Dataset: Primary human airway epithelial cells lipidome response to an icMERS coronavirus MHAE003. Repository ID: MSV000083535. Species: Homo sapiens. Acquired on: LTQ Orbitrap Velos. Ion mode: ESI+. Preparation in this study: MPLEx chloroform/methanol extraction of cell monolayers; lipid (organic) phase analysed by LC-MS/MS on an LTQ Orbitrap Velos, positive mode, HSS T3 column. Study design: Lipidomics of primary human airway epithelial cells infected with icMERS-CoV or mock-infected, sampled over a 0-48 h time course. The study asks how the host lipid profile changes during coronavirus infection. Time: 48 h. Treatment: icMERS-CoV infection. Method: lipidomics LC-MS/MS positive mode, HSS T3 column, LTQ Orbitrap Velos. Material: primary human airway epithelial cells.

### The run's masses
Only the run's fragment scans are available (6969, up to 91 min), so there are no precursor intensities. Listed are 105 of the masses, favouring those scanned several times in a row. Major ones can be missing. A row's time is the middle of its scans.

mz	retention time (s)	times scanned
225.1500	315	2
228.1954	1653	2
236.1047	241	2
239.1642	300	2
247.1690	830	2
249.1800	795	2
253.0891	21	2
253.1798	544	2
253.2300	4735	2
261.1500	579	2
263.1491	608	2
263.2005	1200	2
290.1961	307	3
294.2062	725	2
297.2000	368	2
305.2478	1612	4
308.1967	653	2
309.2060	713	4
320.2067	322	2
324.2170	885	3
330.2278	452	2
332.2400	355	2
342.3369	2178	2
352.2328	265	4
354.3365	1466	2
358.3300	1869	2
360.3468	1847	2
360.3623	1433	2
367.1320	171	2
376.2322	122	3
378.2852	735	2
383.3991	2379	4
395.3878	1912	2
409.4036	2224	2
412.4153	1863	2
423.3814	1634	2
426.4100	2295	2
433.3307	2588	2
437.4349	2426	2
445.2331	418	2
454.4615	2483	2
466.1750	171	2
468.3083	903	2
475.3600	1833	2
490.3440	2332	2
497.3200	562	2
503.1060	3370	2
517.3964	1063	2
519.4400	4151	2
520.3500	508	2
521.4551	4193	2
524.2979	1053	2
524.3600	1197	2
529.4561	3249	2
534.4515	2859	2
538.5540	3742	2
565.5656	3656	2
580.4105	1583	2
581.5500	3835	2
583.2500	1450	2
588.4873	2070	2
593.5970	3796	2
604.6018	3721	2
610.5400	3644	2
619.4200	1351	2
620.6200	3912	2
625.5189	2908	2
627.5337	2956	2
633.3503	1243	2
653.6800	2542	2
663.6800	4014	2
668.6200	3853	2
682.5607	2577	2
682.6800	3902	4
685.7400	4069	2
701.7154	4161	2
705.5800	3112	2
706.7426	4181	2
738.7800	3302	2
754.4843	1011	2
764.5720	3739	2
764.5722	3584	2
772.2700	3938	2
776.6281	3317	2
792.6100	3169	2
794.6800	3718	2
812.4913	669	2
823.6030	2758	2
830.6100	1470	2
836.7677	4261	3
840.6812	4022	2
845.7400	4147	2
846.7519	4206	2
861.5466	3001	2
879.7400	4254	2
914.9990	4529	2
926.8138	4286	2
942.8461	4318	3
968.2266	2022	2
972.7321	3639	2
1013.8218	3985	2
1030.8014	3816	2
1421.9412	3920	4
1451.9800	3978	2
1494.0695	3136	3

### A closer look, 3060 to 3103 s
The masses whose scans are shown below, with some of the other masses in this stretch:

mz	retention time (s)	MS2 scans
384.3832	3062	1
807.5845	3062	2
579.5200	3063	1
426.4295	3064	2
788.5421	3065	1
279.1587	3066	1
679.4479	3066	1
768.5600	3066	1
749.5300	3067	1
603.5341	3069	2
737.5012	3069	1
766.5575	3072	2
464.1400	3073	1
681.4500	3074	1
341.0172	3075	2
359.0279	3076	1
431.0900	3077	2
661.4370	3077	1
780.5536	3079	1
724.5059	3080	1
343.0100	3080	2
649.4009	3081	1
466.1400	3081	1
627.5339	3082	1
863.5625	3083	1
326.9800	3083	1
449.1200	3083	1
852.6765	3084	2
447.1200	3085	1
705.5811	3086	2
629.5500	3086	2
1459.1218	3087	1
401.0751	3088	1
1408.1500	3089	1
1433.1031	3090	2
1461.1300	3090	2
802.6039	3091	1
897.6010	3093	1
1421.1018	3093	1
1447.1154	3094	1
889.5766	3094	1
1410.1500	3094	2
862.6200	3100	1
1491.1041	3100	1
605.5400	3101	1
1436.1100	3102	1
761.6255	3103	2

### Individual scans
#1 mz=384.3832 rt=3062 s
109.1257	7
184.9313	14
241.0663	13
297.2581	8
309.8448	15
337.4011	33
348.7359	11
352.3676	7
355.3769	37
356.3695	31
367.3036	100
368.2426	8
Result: Ion formula C24H50NO2+; adduct and structure open. Some main peaks are unassigned, so the spectrum may be mixed.

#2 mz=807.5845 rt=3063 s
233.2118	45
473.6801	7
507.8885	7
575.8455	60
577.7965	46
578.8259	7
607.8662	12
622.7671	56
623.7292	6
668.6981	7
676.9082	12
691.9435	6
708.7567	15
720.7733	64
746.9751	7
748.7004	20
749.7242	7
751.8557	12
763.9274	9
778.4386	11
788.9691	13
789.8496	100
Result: Ion formula probably C42H84N2O10P+. This scan alone may not settle the call. Some main peaks are unassigned, so the spectrum may be mixed.

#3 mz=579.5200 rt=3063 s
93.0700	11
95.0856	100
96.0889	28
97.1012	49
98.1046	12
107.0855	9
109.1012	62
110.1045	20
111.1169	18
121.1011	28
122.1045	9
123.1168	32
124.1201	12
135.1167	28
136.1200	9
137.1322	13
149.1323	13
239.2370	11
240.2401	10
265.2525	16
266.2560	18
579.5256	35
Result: Small ions: 149.1323 C11H17+, 137.1322 C10H17+, 135.1167 C10H15+, 123.1168 C9H15+, 121.1011 C9H13+, 111.1169 C8H15+, 109.1012 C8H13+, 107.0855 C8H11+, 97.1012 C7H13+, 95.0856 C7H11+, 93.0700 C7H9+. Formula candidates: C34H67N4O3+ 0.08.

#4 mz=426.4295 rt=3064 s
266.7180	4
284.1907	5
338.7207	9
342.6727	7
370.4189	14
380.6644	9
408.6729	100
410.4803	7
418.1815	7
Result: Ion formula C27H56NO2+; adduct and structure open. This scan alone may not settle the call. Some main peaks are unassigned, so the spectrum may be mixed.

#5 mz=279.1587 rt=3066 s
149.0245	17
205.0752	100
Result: Ion formula probably C16H23O4+. This scan alone may not settle the call. Some main peaks are unassigned, so the spectrum may be mixed.

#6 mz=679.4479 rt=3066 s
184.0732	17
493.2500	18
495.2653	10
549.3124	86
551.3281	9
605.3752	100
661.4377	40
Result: Losses from the precursor: H2O to 661.4377. Formula candidates: C42H64O5P+ 0.44; C32H63N4O11+ 0.12.

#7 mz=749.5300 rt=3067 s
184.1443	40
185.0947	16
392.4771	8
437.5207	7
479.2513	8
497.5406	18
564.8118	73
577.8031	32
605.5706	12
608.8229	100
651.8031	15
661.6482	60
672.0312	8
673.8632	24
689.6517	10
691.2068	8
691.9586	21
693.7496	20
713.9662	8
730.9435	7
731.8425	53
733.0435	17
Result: Ion formula probably C40H78O10P+. This ion alone may not settle the call. Some main peaks are unassigned, so the spectrum may be mixed.

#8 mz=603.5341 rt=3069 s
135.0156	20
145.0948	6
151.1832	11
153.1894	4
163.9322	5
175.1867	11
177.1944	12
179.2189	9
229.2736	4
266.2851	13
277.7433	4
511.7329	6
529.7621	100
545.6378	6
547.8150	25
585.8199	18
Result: Ion formula C39H71O4+; adduct and structure open. This scan alone may not settle the call.

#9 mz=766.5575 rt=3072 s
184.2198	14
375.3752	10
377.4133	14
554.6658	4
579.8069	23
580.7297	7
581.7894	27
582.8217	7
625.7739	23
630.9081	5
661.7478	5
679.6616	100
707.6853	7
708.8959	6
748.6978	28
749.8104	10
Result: Ion formula probably C40H81NO10P+. Some main peaks are unassigned, so the spectrum may be mixed.

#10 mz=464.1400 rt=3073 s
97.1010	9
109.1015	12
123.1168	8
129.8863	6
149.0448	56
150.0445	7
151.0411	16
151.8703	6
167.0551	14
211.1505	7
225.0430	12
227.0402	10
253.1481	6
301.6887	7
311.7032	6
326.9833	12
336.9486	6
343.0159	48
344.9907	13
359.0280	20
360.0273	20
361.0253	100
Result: Small ions: 123.1168 C9H15+, 109.1015 C8H13+, 97.1010 C7H13+.

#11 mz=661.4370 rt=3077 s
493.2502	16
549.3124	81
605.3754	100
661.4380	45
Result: Losses from the precursor: C4H8 to 605.3754. Formula candidates: C42H62O4P+ 0.61. The first would be C42H61O4P as [M+H]+. Under C42H62O4P+: assigned ions: 605.3754 C38H54O4P+, 549.3124 C34H46O4P+, 493.2502 C30H38O4P+.

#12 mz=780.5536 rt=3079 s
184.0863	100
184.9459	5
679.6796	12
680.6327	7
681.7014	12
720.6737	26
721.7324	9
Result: Ion formula probably C44H79NO8P+.

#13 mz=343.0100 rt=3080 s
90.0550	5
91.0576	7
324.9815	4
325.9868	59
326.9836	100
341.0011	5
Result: Reads as inorganic or metal-containing ion.

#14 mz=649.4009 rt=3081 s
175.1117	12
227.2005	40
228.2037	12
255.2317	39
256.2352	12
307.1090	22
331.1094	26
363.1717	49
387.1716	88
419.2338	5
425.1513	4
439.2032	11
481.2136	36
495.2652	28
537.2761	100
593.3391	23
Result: Losses from the precursor: C4H8 to 593.3391. Formula candidates: C40H58O5P+ 0.15.

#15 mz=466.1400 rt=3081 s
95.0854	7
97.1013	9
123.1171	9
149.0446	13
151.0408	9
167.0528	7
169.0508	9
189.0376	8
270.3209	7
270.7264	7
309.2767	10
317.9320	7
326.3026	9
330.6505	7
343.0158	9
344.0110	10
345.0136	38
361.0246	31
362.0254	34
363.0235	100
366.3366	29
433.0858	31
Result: Small ions: 123.1171 C9H15+, 97.1013 C7H13+, 95.0854 C7H11+.

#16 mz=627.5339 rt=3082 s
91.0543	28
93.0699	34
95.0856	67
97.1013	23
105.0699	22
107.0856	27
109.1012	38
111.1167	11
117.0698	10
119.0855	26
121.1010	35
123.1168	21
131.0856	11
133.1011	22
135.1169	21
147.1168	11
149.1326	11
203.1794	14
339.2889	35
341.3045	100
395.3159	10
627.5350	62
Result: Ion formula probably C41H71O4+.
Peaks:
627.5350 = C41H71O4+ precursor
395.3159 = C24H43O4+
341.3045 = C21H41O3+
339.2889 = C21H39O3+
203.1794 = C15H23+
149.1326 = C11H17+
147.1168 = C11H15+
135.1169 = C10H15+
133.1011 = C10H13+
131.0856 = C10H11+
123.1168 = C9H15+
121.1010 = C9H13+
119.0855 = C9H11+
117.0698 = C9H9+
111.1167 = C8H15+
109.1012 = C8H13+
107.0856 = C8H11+
105.0699 = C8H9+
97.1013 = C7H13+
95.0856 = C7H11+
93.0699 = C7H9+
91.0543 = C7H7+

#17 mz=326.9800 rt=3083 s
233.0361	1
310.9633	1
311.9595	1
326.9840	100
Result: Reads as inorganic or metal-containing ion.

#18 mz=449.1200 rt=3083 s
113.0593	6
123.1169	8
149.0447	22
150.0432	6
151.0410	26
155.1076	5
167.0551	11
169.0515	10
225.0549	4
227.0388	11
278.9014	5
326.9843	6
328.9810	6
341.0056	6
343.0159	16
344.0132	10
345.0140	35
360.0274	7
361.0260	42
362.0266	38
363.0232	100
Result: Reads as metal adduct ion.

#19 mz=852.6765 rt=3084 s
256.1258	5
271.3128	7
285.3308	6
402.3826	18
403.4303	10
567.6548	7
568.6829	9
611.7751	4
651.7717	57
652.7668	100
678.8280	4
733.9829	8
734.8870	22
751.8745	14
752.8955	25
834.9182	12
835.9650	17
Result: Ion formula C46H94NO12+; adduct and structure open. This scan alone may not settle the call. Some main peaks are unassigned, so the spectrum may be mixed.

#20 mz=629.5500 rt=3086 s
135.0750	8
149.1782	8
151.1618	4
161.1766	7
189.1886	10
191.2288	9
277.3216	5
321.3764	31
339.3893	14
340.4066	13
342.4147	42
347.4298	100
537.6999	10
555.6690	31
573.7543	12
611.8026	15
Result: Ion formula C41H73O4+; adduct and structure open. This scan alone may not settle the call. Some main peaks are unassigned, so the spectrum may be mixed.

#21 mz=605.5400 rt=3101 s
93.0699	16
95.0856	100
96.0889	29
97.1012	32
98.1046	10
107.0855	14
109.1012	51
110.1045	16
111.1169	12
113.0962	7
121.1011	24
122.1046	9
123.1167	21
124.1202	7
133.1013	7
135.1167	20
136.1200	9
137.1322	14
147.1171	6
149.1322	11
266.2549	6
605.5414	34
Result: Ion formula probably C39H71O4+. What was isolated is the M+2 isotope of that ion.

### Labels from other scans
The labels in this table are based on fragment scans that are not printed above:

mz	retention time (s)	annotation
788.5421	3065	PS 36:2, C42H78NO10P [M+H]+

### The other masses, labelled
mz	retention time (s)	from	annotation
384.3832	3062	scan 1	probably C24H50NO2+ (the spectrum may be mixed)
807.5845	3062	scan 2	tentatively C42H84N2O10P+ (the spectrum may be mixed)
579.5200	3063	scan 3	no label
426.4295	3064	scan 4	probably C27H56NO2+ (the spectrum may be mixed)
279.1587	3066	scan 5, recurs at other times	tentatively C16H23O4+ (the spectrum may be mixed) (perhaps background, or a peak's tail)
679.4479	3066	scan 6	no label
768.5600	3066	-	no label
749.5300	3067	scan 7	tentatively C40H78O10P+ (the spectrum may be mixed)
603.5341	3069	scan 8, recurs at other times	probably C39H71O4+ (perhaps background, or a peak's tail)
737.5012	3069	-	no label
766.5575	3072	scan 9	tentatively C40H81NO10P+ (the spectrum may be mixed)
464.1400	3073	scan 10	no label
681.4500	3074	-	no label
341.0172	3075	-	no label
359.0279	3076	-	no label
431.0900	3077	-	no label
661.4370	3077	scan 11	no label
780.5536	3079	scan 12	tentatively C44H79NO8P+
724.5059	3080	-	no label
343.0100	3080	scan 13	probably an inorganic or metal-containing ion
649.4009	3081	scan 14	no label
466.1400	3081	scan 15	no label
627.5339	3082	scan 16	tentatively C41H71O4+
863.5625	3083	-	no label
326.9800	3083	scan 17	probably an inorganic or metal-containing ion
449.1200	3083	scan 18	probably a metal adduct ion
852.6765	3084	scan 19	probably C46H94NO12+ (the spectrum may be mixed)
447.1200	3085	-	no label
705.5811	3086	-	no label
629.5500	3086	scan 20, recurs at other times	probably C41H73O4+ (the spectrum may be mixed) (perhaps background, or a peak's tail)
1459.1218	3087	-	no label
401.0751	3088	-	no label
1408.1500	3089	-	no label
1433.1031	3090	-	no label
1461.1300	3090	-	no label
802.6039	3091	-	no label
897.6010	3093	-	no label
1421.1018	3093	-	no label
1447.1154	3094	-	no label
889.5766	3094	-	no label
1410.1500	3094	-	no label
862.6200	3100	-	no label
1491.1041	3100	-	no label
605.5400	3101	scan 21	perhaps an isotope peak of C39H71O4+
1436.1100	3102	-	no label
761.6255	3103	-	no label